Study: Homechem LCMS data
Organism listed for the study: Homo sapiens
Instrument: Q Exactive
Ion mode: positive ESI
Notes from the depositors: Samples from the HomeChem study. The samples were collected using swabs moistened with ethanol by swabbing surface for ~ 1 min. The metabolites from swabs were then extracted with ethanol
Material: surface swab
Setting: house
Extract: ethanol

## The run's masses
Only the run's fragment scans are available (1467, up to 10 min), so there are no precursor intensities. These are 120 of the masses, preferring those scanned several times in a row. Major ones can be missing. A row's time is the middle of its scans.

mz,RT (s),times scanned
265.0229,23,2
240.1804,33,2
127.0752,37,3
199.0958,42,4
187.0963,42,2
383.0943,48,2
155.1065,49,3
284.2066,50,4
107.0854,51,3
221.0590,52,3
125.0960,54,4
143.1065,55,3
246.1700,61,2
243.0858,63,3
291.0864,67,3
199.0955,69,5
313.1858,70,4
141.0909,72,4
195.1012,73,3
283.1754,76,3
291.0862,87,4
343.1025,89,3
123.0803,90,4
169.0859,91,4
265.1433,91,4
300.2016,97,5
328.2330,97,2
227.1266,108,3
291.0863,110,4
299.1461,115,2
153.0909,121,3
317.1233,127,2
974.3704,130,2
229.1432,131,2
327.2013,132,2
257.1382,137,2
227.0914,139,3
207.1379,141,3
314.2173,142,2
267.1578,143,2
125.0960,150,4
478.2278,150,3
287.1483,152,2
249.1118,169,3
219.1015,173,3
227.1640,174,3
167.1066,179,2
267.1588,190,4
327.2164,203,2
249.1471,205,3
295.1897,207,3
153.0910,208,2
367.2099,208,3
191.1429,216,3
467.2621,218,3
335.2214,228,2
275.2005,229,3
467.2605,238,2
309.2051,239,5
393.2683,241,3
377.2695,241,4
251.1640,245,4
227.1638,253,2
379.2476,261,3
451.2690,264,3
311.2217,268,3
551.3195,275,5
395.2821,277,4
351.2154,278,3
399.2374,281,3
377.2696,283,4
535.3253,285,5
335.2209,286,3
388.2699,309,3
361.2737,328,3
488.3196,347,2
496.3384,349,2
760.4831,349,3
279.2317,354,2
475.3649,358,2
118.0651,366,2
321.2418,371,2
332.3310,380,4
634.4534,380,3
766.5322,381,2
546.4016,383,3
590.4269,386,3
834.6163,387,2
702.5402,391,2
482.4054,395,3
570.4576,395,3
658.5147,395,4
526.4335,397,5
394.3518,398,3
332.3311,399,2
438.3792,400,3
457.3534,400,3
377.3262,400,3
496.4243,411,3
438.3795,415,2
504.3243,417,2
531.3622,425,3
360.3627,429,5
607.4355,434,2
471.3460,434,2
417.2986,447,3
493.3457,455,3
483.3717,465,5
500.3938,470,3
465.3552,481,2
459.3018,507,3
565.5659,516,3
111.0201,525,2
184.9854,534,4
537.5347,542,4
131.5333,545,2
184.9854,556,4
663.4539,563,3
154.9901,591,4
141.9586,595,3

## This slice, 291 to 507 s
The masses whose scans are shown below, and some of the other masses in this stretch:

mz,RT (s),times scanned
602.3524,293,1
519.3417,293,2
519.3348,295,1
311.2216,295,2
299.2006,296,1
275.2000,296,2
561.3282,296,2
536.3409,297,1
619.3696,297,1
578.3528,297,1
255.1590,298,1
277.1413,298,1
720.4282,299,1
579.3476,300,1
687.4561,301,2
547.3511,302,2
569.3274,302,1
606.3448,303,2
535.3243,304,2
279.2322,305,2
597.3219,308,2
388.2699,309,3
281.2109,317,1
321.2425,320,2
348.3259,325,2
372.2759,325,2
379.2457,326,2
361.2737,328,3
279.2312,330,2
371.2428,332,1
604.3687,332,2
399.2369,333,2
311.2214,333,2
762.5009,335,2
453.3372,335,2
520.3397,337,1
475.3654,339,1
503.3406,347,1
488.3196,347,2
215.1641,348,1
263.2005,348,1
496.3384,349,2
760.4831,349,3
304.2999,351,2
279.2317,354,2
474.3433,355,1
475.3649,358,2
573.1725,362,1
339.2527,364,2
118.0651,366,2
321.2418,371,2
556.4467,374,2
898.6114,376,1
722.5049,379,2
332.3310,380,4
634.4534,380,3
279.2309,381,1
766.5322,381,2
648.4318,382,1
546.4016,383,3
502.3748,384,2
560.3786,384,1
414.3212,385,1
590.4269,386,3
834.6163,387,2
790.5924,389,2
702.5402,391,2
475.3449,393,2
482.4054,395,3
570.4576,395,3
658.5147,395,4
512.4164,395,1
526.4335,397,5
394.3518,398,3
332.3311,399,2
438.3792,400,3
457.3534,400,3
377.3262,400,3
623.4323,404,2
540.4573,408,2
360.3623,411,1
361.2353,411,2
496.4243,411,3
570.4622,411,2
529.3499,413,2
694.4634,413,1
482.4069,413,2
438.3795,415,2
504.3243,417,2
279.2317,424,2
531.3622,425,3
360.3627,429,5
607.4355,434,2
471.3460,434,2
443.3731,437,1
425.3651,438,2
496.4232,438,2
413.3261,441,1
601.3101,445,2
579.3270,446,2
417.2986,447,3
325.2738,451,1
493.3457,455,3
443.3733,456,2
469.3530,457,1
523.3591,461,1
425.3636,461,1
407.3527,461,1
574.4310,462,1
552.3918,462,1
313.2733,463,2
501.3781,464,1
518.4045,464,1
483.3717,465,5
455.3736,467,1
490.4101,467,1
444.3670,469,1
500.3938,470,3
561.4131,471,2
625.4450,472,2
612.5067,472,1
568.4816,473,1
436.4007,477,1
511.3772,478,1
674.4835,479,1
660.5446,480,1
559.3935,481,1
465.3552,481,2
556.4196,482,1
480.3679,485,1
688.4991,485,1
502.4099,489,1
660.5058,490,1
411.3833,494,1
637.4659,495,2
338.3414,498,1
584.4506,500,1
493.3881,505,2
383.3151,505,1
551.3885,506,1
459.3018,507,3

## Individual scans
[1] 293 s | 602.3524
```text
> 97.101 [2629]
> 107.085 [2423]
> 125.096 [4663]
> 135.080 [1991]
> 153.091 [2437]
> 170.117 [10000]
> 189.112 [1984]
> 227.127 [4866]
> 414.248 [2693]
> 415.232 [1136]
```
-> Tentative composition C30H52NO11+.
Annotated peaks: m/z 415.232 C21H35O8+ (C9H17NO3 lost) | m/z 414.248 C21H36NO7+ (C9H16O4 lost) | m/z 227.127 C12H19O4+ | m/z 189.112 C9H17O4+ | m/z 170.117 C9H16NO2+ | m/z 153.091 C9H13O2+ | m/z 135.080 C9H11O+ | m/z 107.085 C8H11+ | m/z 97.101 C7H13+

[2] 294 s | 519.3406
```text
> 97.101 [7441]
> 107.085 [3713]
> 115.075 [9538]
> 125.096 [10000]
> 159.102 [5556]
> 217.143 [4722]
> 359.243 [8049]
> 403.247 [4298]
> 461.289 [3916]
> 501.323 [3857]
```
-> Low-mass fragments fit 159.102 C8H15O3+, 115.075 C6H11O2+, 107.085 C8H11+, 97.101 C7H13+. Ranked ion formulas (unconfirmed): C29H47N2O6+ 0.09.

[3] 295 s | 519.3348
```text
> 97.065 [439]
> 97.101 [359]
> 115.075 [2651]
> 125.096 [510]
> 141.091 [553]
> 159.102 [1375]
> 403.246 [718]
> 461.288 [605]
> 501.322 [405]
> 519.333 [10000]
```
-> Low-mass fragments fit 159.102 C8H15O3+, 141.091 C8H13O2+, 115.075 C6H11O2+, 97.101 C7H13+, 97.065 C6H9O+. Ranked ion formulas (unconfirmed): C27H51O7S+ 0.35.

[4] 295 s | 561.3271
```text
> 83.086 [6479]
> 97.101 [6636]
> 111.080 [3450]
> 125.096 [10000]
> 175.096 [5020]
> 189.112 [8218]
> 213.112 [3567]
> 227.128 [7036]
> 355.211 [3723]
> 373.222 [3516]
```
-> Tentative composition C28H49O11+.
Annotated peaks: m/z 373.222 C19H33O7+ (C9H16O4 lost) | m/z 355.211 C19H31O6+ | m/z 227.128 C12H19O4+ | m/z 213.112 C11H17O4+ | m/z 189.112 C9H17O4+ | m/z 175.096 C8H15O4+ | m/z 111.080 C7H11O+ | m/z 97.101 C7H13+ | m/z 83.086 C6H11+

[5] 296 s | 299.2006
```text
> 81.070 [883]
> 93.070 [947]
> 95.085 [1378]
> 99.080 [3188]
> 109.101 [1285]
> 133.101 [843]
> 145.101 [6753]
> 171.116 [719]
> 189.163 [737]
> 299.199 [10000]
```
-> The ion is C20H27O2+.
Annotated peaks: m/z 299.199 precursor | m/z 189.163 C14H21+ (C6H6O2 lost) | m/z 171.116 C13H15+ (C7H12O2 lost) | m/z 145.101 C11H13+ (C9H14O2 lost) | m/z 133.101 C10H13+ (C10H14O2 lost) | m/z 109.101 C8H13+ (C12H14O2 lost) | m/z 99.080 C6H11O+ | m/z 95.085 C7H11+ | m/z 93.070 C7H9+ | m/z 81.070 C6H9+

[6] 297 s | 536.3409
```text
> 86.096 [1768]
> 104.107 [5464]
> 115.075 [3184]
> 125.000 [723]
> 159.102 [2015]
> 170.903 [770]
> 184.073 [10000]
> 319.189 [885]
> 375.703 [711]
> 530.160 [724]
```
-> Low-mass fragments fit 159.102 C8H15O3+, 115.075 C6H11O2+, 104.107 C5H14NO+, 86.096 C5H12N+. Possible markers: 104.107 (choline).

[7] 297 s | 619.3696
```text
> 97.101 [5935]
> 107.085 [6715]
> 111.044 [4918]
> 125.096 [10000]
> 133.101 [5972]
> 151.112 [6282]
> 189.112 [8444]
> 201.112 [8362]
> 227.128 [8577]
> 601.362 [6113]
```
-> [M+H]+ of C28H58O12S; a weak lead is CCCCCCCCCCCCOCCOCCOCCOCCOCCOCCOCCOCCOS(=O)(=O)O or something close to it. This scan alone may not settle the call.
Annotated peaks: m/z 601.362 C28H57O11S+ (H2O lost) | m/z 227.128 C12H19O4+ | m/z 201.112 C10H17O4+ | m/z 189.112 C9H17O4+ | m/z 151.112 C10H15O+ | m/z 133.101 C10H13+ | m/z 111.044 C6H7O2+ | m/z 107.085 C8H11+ | m/z 97.101 C7H13+

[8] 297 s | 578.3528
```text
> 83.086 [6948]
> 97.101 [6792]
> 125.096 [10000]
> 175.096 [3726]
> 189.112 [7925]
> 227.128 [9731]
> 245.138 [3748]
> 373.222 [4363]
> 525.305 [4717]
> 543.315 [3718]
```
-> Tentative composition C28H52NO11+.
Annotated peaks: m/z 543.315 C28H47O10+ (H2O + NH3 lost) | m/z 525.305 C28H45O9+ (2 H2O + NH3 lost) | m/z 373.222 C19H33O7+ | m/z 245.138 C12H21O5+ | m/z 227.128 C12H19O4+ | m/z 189.112 C9H17O4+ | m/z 175.096 C8H15O4+ | m/z 97.101 C7H13+ | m/z 83.086 C6H11+

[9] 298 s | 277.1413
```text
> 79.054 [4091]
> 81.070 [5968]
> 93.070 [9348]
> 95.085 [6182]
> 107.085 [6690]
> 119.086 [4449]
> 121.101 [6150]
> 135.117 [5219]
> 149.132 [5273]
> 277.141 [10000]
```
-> C14H22NaO4+; most likely C14H22O4 as [M+Na]+. No structure assigned.
Annotated peaks: m/z 277.141 precursor | m/z 149.132 C11H17+ (C3H5NaO4 lost) | m/z 135.117 C10H15+ (C4H7NaO4 lost) | m/z 119.086 C9H11+ (C5H11NaO4 lost) | m/z 107.085 C8H11+ (C6H11NaO4 lost) | m/z 95.085 C7H11+ (C7H11NaO4 lost) | m/z 93.070 C7H9+ (C7H13NaO4 lost) | m/z 81.070 C6H9+ (C8H13NaO4 lost) | m/z 79.054 C6H7+ (C8H15NaO4 lost)

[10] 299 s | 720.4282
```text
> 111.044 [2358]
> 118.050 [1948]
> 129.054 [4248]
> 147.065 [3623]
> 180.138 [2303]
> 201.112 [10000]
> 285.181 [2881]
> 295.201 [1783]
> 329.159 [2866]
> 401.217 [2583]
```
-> Tentative composition C34H62N3O13+.
Annotated peaks: m/z 401.217 C20H33O8+ | m/z 329.159 C16H25O7+ | m/z 295.201 C16H27N2O3+ | m/z 285.181 C14H25N2O4+ | m/z 201.112 C10H17O4+ | m/z 180.138 C11H18NO+ | m/z 147.065 C6H11O4+ | m/z 129.054 C6H9O3+ | m/z 118.050 C4H8NO3+ | m/z 111.044 C6H7O2+

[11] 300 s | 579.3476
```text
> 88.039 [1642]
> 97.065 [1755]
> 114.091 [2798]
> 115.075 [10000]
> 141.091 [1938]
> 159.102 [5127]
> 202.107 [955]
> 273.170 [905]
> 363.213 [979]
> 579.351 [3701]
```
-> Low-mass fragments fit 159.102 C8H15O3+, 141.091 C8H13O2+, 115.075 C6H11O2+, 114.091 C6H12NO+, 97.065 C6H9O+, 88.039 C3H6NO2+. Ranked ion formulas (unconfirmed): C27H51N2O11+ 0.19.

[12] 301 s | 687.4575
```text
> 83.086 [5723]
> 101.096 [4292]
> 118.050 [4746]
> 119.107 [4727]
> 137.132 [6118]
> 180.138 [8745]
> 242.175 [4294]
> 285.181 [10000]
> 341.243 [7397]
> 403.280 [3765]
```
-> Ranked ion formulas (unconfirmed): C39H63N2O8+ 0.57. Under C39H63N2O8+: peaks explained: 403.280 C20H39N2O6+, 341.243 C18H33N2O4+, 285.181 C14H25N2O4+, 242.175 C13H24NO3+, 180.138 C11H18NO+, 137.132 C10H17+, 119.107 C6H15O2+, 118.050 C4H8NO3+, 101.096 C6H13O+, 83.086 C6H11+.

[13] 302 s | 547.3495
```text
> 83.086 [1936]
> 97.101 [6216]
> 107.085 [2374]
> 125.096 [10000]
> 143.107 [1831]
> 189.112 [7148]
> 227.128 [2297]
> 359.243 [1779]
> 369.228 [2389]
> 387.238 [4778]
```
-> C28H51O10+; most likely C28H50O10 as [M+H]+. No structure assigned.
Annotated peaks: m/z 387.238 C20H35O7+ (C8H16O3 lost) | m/z 369.228 C20H33O6+ (C8H18O4 lost) | m/z 359.243 C19H35O6+ (C9H16O4 lost) | m/z 227.128 C12H19O4+ | m/z 189.112 C9H17O4+ | m/z 143.107 C8H15O2+ | m/z 107.085 C8H11+ | m/z 97.101 C7H13+ | m/z 83.086 C6H11+

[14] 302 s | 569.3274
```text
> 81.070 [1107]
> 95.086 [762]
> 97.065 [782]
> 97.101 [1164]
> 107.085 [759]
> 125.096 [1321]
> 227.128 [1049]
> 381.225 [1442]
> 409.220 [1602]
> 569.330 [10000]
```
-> Tentative composition C28H50NaO10+.
Annotated peaks: m/z 569.330 precursor | m/z 409.220 C20H34NaO7+ (C8H16O3 lost) | m/z 381.225 C19H34NaO6+ (C9H16O4 lost) | m/z 227.128 C12H19O4+ | m/z 107.085 C8H11+ | m/z 97.101 C7H13+ | m/z 97.065 C6H9O+ | m/z 95.086 C7H11+ | m/z 81.070 C6H9+

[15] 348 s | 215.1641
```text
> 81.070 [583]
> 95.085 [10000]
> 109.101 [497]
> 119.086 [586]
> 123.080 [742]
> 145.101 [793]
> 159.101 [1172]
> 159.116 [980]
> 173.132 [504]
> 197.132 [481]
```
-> C12H23O3+; most likely C12H22O3 as [M+H]+. No structure assigned.
Annotated peaks: m/z 159.101 C8H15O3+ (C4H8 lost) | m/z 145.101 C11H13+ | m/z 119.086 C9H11+ | m/z 109.101 C8H13+ (C4H10O3 lost) | m/z 95.085 C7H11+ (C5H12O3 lost) | m/z 81.070 C6H9+ (C6H14O3 lost)
Structure candidates for C12H22O3 [M+H]+, most likely first: butyl 8-oxooctanoate, CCCCOC(=O)CCCCCCC=O: 7% | butyl 7-oxooctanoate, CCCCOC(=O)CCCCCC(C)=O: 3% | none of these: 90%

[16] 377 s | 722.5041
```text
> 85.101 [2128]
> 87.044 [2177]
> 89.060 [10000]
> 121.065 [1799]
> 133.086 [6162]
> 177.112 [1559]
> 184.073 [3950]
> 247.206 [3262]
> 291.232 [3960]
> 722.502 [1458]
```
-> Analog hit: Nonoxynol-9 | CCCCCCCCCc1ccc(OCCOCCOCCOCCOCCOCCOCCOCCOCCO)cc1 | [M+NH4]+ | delta +88.0524 | +C4H8O2. 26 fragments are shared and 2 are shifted. That gives C37H68O12 ([M+NH4]+). The scaffold is a hypothesis.
Annotated peaks: m/z 722.502 precursor | m/z 291.232 C19H31O2+ | m/z 247.206 C17H27O+ | m/z 177.112 C8H17O4+ | m/z 133.086 C6H13O3+ | m/z 121.065 C8H9O+ | m/z 89.060 C4H9O2+ | m/z 87.044 C4H7O2+ | m/z 85.101 C6H13+

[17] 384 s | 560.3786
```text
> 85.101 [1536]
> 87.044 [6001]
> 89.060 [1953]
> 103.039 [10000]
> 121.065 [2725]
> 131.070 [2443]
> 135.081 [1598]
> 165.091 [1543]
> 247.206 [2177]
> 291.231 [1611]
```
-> The ion is C29H54NO9+.
Annotated peaks: m/z 291.231 C19H31O2+ | m/z 247.206 C17H27O+ | m/z 165.091 C10H13O2+ | m/z 135.081 C9H11O+ | m/z 131.070 C6H11O3+ | m/z 121.065 C8H9O+ | m/z 103.039 C4H7O3+ | m/z 89.060 C4H9O2+ | m/z 87.044 C4H7O2+ | m/z 85.101 C6H13+

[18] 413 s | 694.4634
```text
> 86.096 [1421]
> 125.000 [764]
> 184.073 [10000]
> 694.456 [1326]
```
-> The ion is C35H69NO10P+. Likely class: Glycerophospholipids.
Annotated peaks: m/z 184.073 C5H15NO4P+ | m/z 125.000 C2H6O4P+ | m/z 86.096 C5H12N+

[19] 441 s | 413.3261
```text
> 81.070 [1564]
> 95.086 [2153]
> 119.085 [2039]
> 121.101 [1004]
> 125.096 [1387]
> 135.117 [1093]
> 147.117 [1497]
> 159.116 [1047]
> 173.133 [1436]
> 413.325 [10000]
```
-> Tentative composition C24H45O5+.
Annotated peaks: m/z 413.325 precursor | m/z 173.133 C13H17+ | m/z 159.116 C12H15+ | m/z 147.117 C11H15+ | m/z 135.117 C10H15+ | m/z 119.085 C9H11+ | m/z 95.086 C7H11+ | m/z 81.070 C6H9+

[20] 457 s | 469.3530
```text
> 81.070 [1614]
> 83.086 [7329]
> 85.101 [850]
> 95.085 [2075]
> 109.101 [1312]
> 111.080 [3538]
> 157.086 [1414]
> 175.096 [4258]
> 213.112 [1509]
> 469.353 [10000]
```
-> Tentative composition C27H49O6+.
Annotated peaks: m/z 469.353 precursor | m/z 213.112 C11H17O4+ | m/z 175.096 C8H15O4+ | m/z 157.086 C8H13O3+ | m/z 111.080 C7H11O+ | m/z 109.101 C8H13+ | m/z 95.085 C7H11+ | m/z 85.101 C6H13+ | m/z 83.086 C6H11+ | m/z 81.070 C6H9+

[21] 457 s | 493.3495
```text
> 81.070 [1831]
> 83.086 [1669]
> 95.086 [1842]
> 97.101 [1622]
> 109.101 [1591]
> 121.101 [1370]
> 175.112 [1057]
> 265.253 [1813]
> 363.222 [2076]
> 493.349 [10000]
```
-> Tentative composition C27H50NaO6+. The call may need more than this one scan.
Annotated peaks: m/z 493.349 precursor | m/z 265.253 C18H33O+ | m/z 175.112 C12H15O+ | m/z 109.101 C8H13+ | m/z 97.101 C7H13+ | m/z 95.086 C7H11+ | m/z 83.086 C6H11+ | m/z 81.070 C6H9+

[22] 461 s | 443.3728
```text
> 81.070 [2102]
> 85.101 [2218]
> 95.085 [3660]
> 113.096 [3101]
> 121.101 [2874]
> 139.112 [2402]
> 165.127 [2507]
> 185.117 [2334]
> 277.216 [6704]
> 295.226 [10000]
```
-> Low-mass fragments fit 165.127 C11H17O+, 139.112 C9H15O+, 113.096 C7H13O+, 95.085 C7H11+, 85.101 C6H13+, 81.070 C6H9+. Ranked ion formulas (unconfirmed): C26H51O5+ 0.45.

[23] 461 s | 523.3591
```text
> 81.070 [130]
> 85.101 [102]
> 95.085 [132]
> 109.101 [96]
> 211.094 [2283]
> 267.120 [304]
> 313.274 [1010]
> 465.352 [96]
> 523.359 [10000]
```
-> Tentative composition C28H52NaO7+.
Annotated peaks: m/z 523.359 precursor | m/z 313.274 C19H37O3+ | m/z 267.120 C12H20NaO5+ | m/z 211.094 C9H16NaO4+ | m/z 109.101 C8H13+ | m/z 95.085 C7H11+ | m/z 85.101 C6H13+ | m/z 81.070 C6H9+

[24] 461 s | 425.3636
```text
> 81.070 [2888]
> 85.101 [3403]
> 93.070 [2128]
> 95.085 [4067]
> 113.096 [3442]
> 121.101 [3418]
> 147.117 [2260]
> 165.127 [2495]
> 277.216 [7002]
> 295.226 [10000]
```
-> Low-mass fragments fit 165.127 C11H17O+, 147.117 C11H15+, 113.096 C7H13O+, 95.085 C7H11+, 93.070 C7H9+, 85.101 C6H13+, 81.070 C6H9+. Ranked ion formulas (unconfirmed): C26H49O4+ 0.37.

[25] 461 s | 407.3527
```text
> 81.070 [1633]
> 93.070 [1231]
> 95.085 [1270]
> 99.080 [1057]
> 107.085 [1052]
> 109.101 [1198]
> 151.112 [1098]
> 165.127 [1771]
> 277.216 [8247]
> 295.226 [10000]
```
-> Tentative composition C26H47O3+.
Annotated peaks: m/z 295.226 C18H31O3+ (C8H16 lost) | m/z 277.216 C18H29O2+ (C8H18O lost) | m/z 165.127 C11H17O+ | m/z 151.112 C10H15O+ | m/z 109.101 C8H13+ | m/z 107.085 C8H11+ | m/z 99.080 C6H11O+ | m/z 95.085 C7H11+ | m/z 93.070 C7H9+ | m/z 81.070 C6H9+
Structure candidates for C26H46O3 [M+H]+, most likely first: 2-ethylhexyl 9-(5-pentylfuran-2-yl)nonanoate, CCCCCc1ccc(CCCCCCCCC(=O)OCC(CC)CCCC)o1: 10% | 2-ethylhexyl 8-(5-hexylfuran-2-yl)octanoate, CCCCCCc1ccc(CCCCCCCC(=O)OCC(CC)CCCC)o1: 7% | none of these: 83%

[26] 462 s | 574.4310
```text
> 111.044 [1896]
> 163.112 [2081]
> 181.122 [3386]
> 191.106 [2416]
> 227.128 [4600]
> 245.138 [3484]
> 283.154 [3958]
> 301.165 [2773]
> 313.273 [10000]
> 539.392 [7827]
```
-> Tentative composition C31H60NO8+.
Annotated peaks: m/z 539.392 C31H55O7+ (H2O + NH3 lost) | m/z 313.273 C19H37O3+ | m/z 301.165 C15H25O6+ | m/z 283.154 C15H23O5+ | m/z 245.138 C12H21O5+ | m/z 227.128 C12H19O4+ | m/z 191.106 C12H15O2+ | m/z 181.122 C11H17O2+ | m/z 163.112 C11H15O+ | m/z 111.044 C6H7O2+

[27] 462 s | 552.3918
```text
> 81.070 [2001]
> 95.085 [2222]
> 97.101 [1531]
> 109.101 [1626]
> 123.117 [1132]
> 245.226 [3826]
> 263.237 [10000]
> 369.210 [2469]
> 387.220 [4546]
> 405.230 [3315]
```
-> Low-mass fragments fit 123.117 C9H15+, 109.101 C8H13+, 97.101 C7H13+, 95.085 C7H11+, 81.070 C6H9+.

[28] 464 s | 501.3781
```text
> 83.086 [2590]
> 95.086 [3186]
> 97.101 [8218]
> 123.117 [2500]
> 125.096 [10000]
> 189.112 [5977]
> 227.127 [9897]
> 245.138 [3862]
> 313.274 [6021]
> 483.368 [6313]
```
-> Tentative composition C28H53O7+.
Annotated peaks: m/z 483.368 C28H51O6+ (H2O lost) | m/z 313.274 C19H37O3+ (C9H16O4 lost) | m/z 245.138 C12H21O5+ | m/z 227.127 C12H19O4+ | m/z 189.112 C9H17O4+ | m/z 123.117 C9H15+ | m/z 97.101 C7H13+ | m/z 95.086 C7H11+ | m/z 83.086 C6H11+

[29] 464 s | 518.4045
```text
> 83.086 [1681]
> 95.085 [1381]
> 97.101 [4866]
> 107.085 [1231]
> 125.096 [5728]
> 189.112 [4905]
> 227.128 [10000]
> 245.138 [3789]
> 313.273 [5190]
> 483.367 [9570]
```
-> Tentative composition C28H56NO7+.
Annotated peaks: m/z 483.367 C28H51O6+ (H2O + NH3 lost) | m/z 313.273 C19H37O3+ | m/z 245.138 C12H21O5+ | m/z 227.128 C12H19O4+ | m/z 189.112 C9H17O4+ | m/z 107.085 C8H11+ | m/z 97.101 C7H13+ | m/z 95.085 C7H11+ | m/z 83.086 C6H11+

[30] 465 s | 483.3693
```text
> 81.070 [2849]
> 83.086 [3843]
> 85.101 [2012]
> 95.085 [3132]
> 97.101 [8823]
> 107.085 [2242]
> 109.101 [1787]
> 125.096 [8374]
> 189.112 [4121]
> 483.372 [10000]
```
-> Low-mass fragments fit 109.101 C8H13+, 107.085 C8H11+, 97.101 C7H13+, 95.085 C7H11+, 85.101 C6H13+, 83.086 C6H11+, 81.070 C6H9+. Ranked ion formulas (unconfirmed): C28H51O6+ 0.40.

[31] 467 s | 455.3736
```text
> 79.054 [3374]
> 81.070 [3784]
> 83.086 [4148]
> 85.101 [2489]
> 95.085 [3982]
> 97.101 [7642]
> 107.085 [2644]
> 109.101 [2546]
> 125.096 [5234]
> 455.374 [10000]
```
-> Tentative composition C27H51O5+. This ion alone may not settle the call.
Annotated peaks: m/z 455.374 precursor | m/z 109.101 C8H13+ | m/z 107.085 C8H11+ | m/z 97.101 C7H13+ | m/z 95.085 C7H11+ | m/z 85.101 C6H13+ | m/z 83.086 C6H11+ | m/z 81.070 C6H9+ | m/z 79.054 C6H7+

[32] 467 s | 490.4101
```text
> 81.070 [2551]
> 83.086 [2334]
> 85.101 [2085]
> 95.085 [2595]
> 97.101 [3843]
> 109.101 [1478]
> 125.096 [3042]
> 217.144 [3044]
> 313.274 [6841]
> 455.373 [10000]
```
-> Tentative composition C27H56NO6+.
Annotated peaks: m/z 455.373 C27H51O5+ (H2O + NH3 lost) | m/z 313.274 C19H37O3+ (C8H19NO3 lost) | m/z 217.144 C11H21O4+ | m/z 109.101 C8H13+ | m/z 97.101 C7H13+ | m/z 95.085 C7H11+ | m/z 85.101 C6H13+ | m/z 83.086 C6H11+ | m/z 81.070 C6H9+

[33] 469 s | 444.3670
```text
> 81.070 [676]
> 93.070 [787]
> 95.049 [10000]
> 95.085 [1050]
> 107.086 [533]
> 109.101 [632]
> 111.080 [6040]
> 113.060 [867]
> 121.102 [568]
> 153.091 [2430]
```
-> Tentative composition C23H51NNaO5+. This ion alone may not settle the call.
Annotated peaks: m/z 153.091 C9H13O2+ | m/z 113.060 C6H9O2+ | m/z 111.080 C7H11O+ | m/z 109.101 C8H13+ | m/z 107.086 C8H11+ | m/z 95.085 C7H11+ | m/z 95.049 C6H7O+ | m/z 93.070 C7H9+ | m/z 81.070 C6H9+

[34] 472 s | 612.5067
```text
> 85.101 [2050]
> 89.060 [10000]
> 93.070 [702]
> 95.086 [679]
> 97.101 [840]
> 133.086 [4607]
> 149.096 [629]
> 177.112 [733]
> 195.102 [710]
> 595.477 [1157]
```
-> [M+NH4]+ of C32H66O9; a weak lead is CCCCCCCCCCCCCCCCOCCOCCOCCOCCOCCOCCOCCOCCO or something close to it.
Annotated peaks: m/z 595.477 C32H67O9+ (NH3 lost) | m/z 195.102 C11H15O3+ | m/z 149.096 C10H13O+ | m/z 97.101 C7H13+ | m/z 95.086 C7H11+ | m/z 93.070 C7H9+ | m/z 85.101 C6H13+

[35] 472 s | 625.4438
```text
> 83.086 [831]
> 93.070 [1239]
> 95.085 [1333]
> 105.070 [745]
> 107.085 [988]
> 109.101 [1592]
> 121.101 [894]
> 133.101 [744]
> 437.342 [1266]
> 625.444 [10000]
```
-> Tentative composition C39H61O6+. This scan alone may not settle the call.
Annotated peaks: m/z 625.444 precursor | m/z 437.342 C30H45O2+ (C9H16O4 lost) | m/z 133.101 C10H13+ | m/z 109.101 C8H13+ | m/z 107.085 C8H11+ | m/z 105.070 C8H9+ | m/z 95.085 C7H11+ | m/z 93.070 C7H9+ | m/z 83.086 C6H11+
Structure candidates for C39H60O6 [M+H]+, most likely first: CC=C(C)C(=O)OC1CC(C)(C)CC2C3=CCC4C5(C)CCC(OC(=O)CCC)C(C)(C)C5CCC4(C)C3(C)CCC12C(=O)O: 8% | CCCC(=O)OC1CCC2(C)C(CCC3(C)C2CC=C2C4CC(C)(C)CC(OC(=O)C=C(C)C)C4(C(=O)O)CCC23C)C1(C)C: 7% | CC=C(C)C(=O)OC1CC(C)(C)CC2C3=CCC4C5(C)CCC(OC(=O)C(C)C)C(C)(C)C5CCC4(C)C3(C)CCC12C(=O)O: 3% | none of these: 82%

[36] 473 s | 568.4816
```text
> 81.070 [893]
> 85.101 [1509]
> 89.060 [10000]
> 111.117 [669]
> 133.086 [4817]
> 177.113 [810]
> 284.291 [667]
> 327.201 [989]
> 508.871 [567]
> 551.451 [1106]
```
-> Low-mass fragments fit 133.086 C6H13O3+, 111.117 C8H15+, 89.060 C4H9O2+, 85.101 C6H13+, 81.070 C6H9+. Possible markers: 133.086 (polyethylene glycol unit), 89.060 (polyethylene glycol unit).

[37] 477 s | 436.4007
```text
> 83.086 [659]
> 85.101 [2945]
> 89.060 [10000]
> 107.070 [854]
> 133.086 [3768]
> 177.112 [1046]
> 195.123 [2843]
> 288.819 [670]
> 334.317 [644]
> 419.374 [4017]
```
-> Likely 2-[2-[2-(2-hexadecoxyethoxy)ethoxy]ethoxy]ethanol, CCCCCCCCCCCCCCCCOCCOCCOCCOCCO or a close isomer (C24H50O5, [M+NH4]+). Likely class: Organooxygen compounds.
Annotated peaks: m/z 419.374 C24H51O5+ (NH3 lost) | m/z 195.123 C8H19O5+ | m/z 107.070 C4H11O3+ | m/z 85.101 C6H13+ | m/z 83.086 C6H11+

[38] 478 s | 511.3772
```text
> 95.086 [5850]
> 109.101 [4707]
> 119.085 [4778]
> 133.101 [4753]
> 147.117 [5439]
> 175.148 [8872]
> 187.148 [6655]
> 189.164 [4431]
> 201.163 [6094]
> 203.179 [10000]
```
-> The ion is C33H51O4+.
Annotated peaks: m/z 203.179 C15H23+ | m/z 201.163 C15H21+ | m/z 189.164 C14H21+ | m/z 187.148 C14H19+ | m/z 175.148 C13H19+ | m/z 147.117 C11H15+ | m/z 133.101 C10H13+ | m/z 119.085 C9H11+ | m/z 109.101 C8H13+ | m/z 95.086 C7H11+

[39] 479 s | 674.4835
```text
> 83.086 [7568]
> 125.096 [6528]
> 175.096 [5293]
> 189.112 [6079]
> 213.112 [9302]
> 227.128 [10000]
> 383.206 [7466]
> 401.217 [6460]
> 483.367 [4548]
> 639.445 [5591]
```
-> Tentative composition C36H68NO10+.
Annotated peaks: m/z 639.445 C36H63O9+ (H2O + NH3 lost) | m/z 483.367 C28H51O6+ (C8H17NO4 lost) | m/z 401.217 C20H33O8+ | m/z 227.128 C12H19O4+ | m/z 213.112 C11H17O4+ | m/z 189.112 C9H17O4+ | m/z 175.096 C8H15O4+ | m/z 83.086 C6H11+

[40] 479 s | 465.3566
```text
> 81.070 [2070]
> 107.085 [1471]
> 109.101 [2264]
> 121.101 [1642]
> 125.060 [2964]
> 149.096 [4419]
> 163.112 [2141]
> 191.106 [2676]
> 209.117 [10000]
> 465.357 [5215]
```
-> The ion is C28H49O5+. This scan alone may not settle the call.
Annotated peaks: m/z 465.357 precursor | m/z 209.117 C12H17O3+ | m/z 191.106 C12H15O2+ | m/z 163.112 C11H15O+ | m/z 149.096 C10H13O+ | m/z 125.060 C7H9O2+ | m/z 109.101 C8H13+ | m/z 107.085 C8H11+ | m/z 81.070 C6H9+

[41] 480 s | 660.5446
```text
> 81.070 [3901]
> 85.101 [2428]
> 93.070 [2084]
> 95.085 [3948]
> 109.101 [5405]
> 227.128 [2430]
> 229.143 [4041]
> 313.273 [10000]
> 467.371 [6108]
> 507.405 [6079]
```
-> Low-mass fragments fit 109.101 C8H13+, 95.085 C7H11+, 93.070 C7H9+, 85.101 C6H13+, 81.070 C6H9+.

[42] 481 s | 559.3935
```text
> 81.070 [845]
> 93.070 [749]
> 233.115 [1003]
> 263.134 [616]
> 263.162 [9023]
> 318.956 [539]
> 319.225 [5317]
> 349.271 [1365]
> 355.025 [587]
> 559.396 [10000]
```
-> Tentative composition C32H56NaO6+.
Annotated peaks: m/z 559.396 precursor | m/z 349.271 C20H38NaO3+ | m/z 319.225 C18H32NaO3+ | m/z 263.162 C14H24NaO3+ | m/z 233.115 C12H18NaO3+ | m/z 93.070 C7H9+ | m/z 81.070 C6H9+
Structure candidates for C32H56O6 [M+Na]+, most likely first: C=CC=CC(C)C(O)C(C)C1CCC(C)CC(C)C(O)C(C)C=CC(O)CC(O)C(C)CCCCC(=O)O1: 7% | C=CC=CC(C)C1OC(=O)CCCCC(C)C(O)CC(O)C=CC(C)C(O)C(C)CC(C)CCC(O)C1C: 4% | none of these: 89%

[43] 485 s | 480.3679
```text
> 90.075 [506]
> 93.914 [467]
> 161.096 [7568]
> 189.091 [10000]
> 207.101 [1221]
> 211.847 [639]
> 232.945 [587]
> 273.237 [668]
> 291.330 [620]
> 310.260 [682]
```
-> Tentative composition C28H50NO5+.
Annotated peaks: m/z 207.101 C12H15O3+ | m/z 189.091 C12H13O2+ | m/z 161.096 C11H13O+
Structure candidates for C28H46O5 [M+NH4]+, most likely first: CCCC=C1OC(=O)C2=C1CCC(O)C2OC(=O)CCCCCCCCCCCCCCC: 10% | CCCC=C1OC(=O)C2=C1CCC(OC(=O)CCCCCCCCCCCCCCC)C2O: 7% | none of these: 83%

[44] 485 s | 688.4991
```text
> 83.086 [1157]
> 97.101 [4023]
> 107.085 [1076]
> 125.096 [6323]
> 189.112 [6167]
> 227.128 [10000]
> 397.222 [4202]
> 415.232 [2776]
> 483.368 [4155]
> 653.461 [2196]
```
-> Tentative composition C37H70NO10+.
Annotated peaks: m/z 653.461 C37H65O9+ (H2O + NH3 lost) | m/z 483.368 C28H51O6+ | m/z 415.232 C21H35O8+ | m/z 227.128 C12H19O4+ | m/z 189.112 C9H17O4+ | m/z 107.085 C8H11+ | m/z 97.101 C7H13+ | m/z 83.086 C6H11+

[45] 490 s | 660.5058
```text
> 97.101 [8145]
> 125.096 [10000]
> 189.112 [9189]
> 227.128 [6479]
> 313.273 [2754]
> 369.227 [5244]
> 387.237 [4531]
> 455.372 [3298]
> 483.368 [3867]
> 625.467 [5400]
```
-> Tentative composition C36H70NO9+.
Annotated peaks: m/z 625.467 C36H65O8+ (H2O + NH3 lost) | m/z 483.368 C28H51O6+ (C8H19NO3 lost) | m/z 455.372 C27H51O5+ | m/z 387.237 C20H35O7+ | m/z 313.273 C19H37O3+ | m/z 227.128 C12H19O4+ | m/z 189.112 C9H17O4+ | m/z 97.101 C7H13+

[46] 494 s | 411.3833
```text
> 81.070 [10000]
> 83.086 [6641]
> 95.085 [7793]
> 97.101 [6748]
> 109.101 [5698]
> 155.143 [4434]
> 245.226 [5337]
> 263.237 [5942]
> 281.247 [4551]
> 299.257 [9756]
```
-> C26H51O3+; most likely C26H50O3 as [M+H]+. No structure assigned. This scan alone may not settle the call.
Annotated peaks: m/z 299.257 C18H35O3+ (C8H16 lost) | m/z 281.247 C18H33O2+ (C8H18O lost) | m/z 155.143 C10H19O+ | m/z 109.101 C8H13+ | m/z 97.101 C7H13+ | m/z 95.085 C7H11+ | m/z 83.086 C6H11+ | m/z 81.070 C6H9+

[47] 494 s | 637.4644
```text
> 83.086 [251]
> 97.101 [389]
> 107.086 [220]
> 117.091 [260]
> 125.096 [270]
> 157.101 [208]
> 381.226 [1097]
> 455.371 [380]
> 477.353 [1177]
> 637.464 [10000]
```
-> Tentative composition C35H66NaO8+.
Annotated peaks: m/z 637.464 precursor | m/z 477.353 C27H50NaO5+ (C8H16O3 lost) | m/z 381.226 C19H34NaO6+ | m/z 157.101 C12H13+ | m/z 117.091 C6H13O2+ | m/z 107.086 C8H11+ | m/z 97.101 C7H13+ | m/z 83.086 C6H11+

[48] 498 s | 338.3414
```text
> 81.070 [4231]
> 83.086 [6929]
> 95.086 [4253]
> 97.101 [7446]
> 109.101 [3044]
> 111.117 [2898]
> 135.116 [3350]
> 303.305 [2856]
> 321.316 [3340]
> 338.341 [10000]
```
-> C22H44NO+; most likely C22H43NO as [M+H]+. No structure assigned. Likely class: Fatty Acyls.
Annotated peaks: m/z 338.341 precursor | m/z 303.305 C22H39+ (H2O + NH3 lost) | m/z 135.116 C10H15+ | m/z 111.117 C8H15+ | m/z 109.101 C8H13+ | m/z 97.101 C7H13+ | m/z 95.086 C7H11+ | m/z 83.086 C6H11+ | m/z 81.070 C6H9+

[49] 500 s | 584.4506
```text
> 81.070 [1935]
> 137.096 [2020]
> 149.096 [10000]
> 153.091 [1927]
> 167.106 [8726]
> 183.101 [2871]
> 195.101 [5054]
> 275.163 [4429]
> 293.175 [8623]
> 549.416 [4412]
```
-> Tentative composition C33H62NO7+.
Annotated peaks: m/z 549.416 C33H57O6+ (H2O + NH3 lost) | m/z 293.175 C17H25O4+ | m/z 275.163 C17H23O3+ | m/z 195.101 C11H15O3+ | m/z 183.101 C10H15O3+ | m/z 167.106 C10H15O2+ | m/z 153.091 C9H13O2+ | m/z 149.096 C10H13O+ | m/z 137.096 C9H13O+ | m/z 81.070 C6H9+

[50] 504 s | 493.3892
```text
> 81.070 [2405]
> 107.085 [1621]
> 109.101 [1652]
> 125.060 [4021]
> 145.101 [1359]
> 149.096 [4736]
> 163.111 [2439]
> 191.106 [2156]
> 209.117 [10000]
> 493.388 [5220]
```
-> Level 4: C30H53O5+.
Annotated peaks: m/z 493.388 precursor | m/z 209.117 C12H17O3+ | m/z 191.106 C12H15O2+ | m/z 163.111 C11H15O+ | m/z 149.096 C10H13O+ | m/z 145.101 C11H13+ | m/z 125.060 C7H9O2+ | m/z 109.101 C8H13+ | m/z 107.085 C8H11+ | m/z 81.070 C6H9+

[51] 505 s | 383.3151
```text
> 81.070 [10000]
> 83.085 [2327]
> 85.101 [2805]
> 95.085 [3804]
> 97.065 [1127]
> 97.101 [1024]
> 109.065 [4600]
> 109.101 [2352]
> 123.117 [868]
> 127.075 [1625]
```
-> Tentative composition C23H43O4+.
Annotated peaks: m/z 127.075 C7H11O2+ | m/z 123.117 C9H15+ | m/z 109.101 C8H13+ | m/z 109.065 C7H9O+ | m/z 97.101 C7H13+ | m/z 97.065 C6H9O+ | m/z 95.085 C7H11+ | m/z 85.101 C6H13+ | m/z 83.085 C6H11+ | m/z 81.070 C6H9+

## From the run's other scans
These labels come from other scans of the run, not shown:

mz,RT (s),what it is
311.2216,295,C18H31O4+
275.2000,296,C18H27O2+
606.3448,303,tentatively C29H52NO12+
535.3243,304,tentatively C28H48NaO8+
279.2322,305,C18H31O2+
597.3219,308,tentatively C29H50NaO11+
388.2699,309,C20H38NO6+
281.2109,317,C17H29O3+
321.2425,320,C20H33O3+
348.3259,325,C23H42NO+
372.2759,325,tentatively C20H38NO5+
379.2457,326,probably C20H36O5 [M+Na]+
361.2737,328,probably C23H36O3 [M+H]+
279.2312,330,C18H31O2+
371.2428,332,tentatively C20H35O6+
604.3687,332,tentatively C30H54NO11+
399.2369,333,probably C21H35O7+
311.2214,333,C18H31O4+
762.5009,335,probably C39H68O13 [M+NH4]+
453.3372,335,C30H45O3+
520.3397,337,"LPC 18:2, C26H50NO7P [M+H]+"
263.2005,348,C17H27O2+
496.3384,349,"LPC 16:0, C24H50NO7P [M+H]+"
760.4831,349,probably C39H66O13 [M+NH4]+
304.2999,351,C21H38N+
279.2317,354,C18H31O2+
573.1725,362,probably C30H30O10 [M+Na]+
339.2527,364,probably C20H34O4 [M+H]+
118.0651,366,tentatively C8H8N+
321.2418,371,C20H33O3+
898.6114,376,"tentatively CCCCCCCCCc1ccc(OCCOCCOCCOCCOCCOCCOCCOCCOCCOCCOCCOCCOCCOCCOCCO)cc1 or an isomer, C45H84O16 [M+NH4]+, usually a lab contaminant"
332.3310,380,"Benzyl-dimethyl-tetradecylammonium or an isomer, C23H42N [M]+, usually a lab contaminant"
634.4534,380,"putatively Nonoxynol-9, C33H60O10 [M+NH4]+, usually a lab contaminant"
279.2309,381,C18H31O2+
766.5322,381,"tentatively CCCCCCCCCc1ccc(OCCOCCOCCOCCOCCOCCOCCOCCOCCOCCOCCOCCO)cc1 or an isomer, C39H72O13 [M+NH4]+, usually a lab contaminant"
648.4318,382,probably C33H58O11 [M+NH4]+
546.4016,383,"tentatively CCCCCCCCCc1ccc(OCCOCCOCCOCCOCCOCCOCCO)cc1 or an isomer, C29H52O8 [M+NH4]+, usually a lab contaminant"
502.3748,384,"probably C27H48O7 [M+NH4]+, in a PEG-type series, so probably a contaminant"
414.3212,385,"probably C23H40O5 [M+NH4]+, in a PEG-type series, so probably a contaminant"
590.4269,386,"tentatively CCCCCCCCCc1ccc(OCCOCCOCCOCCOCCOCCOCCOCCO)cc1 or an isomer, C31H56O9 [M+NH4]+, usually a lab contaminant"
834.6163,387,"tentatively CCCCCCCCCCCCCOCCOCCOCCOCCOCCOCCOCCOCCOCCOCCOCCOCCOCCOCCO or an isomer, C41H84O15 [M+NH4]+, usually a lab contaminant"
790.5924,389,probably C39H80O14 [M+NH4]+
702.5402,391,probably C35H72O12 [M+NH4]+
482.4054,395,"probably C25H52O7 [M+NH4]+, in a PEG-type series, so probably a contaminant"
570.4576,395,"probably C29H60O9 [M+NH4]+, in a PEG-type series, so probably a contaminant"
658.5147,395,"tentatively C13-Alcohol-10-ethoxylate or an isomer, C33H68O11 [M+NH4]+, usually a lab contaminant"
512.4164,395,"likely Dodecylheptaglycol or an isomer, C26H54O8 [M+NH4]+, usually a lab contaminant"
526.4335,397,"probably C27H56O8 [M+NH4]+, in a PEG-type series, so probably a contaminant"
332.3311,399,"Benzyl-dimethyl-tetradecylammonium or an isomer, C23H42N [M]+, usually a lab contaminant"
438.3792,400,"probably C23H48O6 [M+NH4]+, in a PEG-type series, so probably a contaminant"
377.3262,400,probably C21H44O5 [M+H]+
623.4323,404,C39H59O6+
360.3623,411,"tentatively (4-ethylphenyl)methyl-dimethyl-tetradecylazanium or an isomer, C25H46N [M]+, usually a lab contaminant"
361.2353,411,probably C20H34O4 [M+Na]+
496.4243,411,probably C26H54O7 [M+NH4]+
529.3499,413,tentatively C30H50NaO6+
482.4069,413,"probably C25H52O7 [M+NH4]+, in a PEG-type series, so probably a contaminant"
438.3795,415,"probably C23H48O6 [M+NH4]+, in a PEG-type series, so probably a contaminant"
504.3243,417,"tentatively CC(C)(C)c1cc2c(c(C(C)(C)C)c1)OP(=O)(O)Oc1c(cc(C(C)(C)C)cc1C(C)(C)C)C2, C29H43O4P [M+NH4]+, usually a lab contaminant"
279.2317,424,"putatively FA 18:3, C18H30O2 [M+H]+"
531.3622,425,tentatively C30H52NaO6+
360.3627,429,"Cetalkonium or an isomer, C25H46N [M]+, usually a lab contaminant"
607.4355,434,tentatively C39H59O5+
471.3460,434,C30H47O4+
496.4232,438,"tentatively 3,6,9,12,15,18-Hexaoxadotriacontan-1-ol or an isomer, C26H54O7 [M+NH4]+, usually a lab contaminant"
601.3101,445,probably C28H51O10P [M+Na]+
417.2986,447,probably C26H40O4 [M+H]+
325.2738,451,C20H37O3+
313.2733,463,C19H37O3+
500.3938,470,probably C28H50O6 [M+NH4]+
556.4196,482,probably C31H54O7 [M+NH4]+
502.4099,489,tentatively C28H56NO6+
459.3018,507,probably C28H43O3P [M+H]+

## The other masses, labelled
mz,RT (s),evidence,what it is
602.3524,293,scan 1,tentatively C30H52NO11+
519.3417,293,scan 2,not assigned
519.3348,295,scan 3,not assigned
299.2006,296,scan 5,C20H27O2+
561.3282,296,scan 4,tentatively C28H49O11+
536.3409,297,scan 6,not assigned
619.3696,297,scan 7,"tentatively CCCCCCCCCCCCOCCOCCOCCOCCOCCOCCOCCOCCOS(=O)(=O)O or an isomer, C28H58O12S [M+H]+, usually a lab contaminant"
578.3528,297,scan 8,tentatively C28H52NO11+
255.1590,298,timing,probably [M+H]+ of the molecule that gives 277.1413 (C14H22O4)
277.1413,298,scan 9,probably C14H22O4 [M+Na]+
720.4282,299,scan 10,tentatively C34H62N3O13+
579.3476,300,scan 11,not assigned
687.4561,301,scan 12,not assigned
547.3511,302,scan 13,probably C28H50O10 [M+H]+
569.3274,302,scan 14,tentatively C28H50NaO10+
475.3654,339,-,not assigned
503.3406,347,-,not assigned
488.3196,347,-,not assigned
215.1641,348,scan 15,probably C12H22O3 [M+H]+
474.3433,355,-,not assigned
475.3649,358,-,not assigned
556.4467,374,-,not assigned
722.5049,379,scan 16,"probably C37H68O12 [M+NH4]+, in a PEG-type series, so probably a contaminant"
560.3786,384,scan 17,C29H54NO9+
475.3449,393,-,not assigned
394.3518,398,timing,probably [M+NH4]+ of the molecule that gives 377.3262 (C21H44O5)
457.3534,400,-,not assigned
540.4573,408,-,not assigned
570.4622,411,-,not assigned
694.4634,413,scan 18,C35H69NO10P+
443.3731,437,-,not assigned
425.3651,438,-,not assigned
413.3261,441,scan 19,tentatively C24H45O5+
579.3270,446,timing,probably [M+H]+ of the molecule that gives 601.3101 (C28H51O10P)
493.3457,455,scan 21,tentatively C27H50NaO6+
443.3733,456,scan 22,not assigned
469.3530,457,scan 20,tentatively C27H49O6+
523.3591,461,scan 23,tentatively C28H52NaO7+
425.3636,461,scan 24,not assigned
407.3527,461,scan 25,tentatively C26H47O3+
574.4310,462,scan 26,tentatively C31H60NO8+
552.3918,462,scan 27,not assigned
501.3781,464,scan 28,tentatively C28H53O7+
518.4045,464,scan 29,tentatively C28H56NO7+
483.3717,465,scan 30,not assigned
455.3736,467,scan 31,tentatively C27H51O5+
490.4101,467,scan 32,tentatively C27H56NO6+
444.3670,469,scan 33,tentatively C23H51NNaO5+
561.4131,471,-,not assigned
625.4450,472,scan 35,tentatively C39H61O6+
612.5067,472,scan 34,"tentatively CCCCCCCCCCCCCCCCOCCOCCOCCOCCOCCOCCOCCOCCO or an isomer, C32H66O9 [M+NH4]+, usually a lab contaminant"
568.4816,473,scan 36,not assigned
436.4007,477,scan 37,"likely 2-[2-[2-(2-hexadecoxyethoxy)ethoxy]ethoxy]ethanol or an isomer, C24H50O5 [M+NH4]+, usually a lab contaminant"
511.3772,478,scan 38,C33H51O4+
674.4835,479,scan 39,tentatively C36H68NO10+
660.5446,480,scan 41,not assigned
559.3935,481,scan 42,tentatively C32H56NaO6+
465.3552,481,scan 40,probably C28H49O5+
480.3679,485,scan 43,tentatively C28H50NO5+
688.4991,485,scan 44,tentatively C37H70NO10+
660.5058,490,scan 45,tentatively C36H70NO9+
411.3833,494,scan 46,probably C26H50O3 [M+H]+
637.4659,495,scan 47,tentatively C35H66NaO8+
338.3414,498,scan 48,probably C22H43NO [M+H]+
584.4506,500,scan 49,tentatively C33H62NO7+
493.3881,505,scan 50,C30H53O5+
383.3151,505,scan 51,tentatively C23H43O4+
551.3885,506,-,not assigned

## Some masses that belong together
- At 298 s, 2 masses probably come from one molecule, C14H22O4: 277.1413 [M+Na]+ and 255.1590 [M+H]+.
- At 400 s, 2 masses probably come from one molecule, C21H44O5: 377.3262 [M+H]+ and 394.3518 [M+NH4]+.
- At 445 s, 2 masses probably come from one molecule, C28H51O10P: 601.3101 [M+Na]+ and 579.3270 [M+H]+.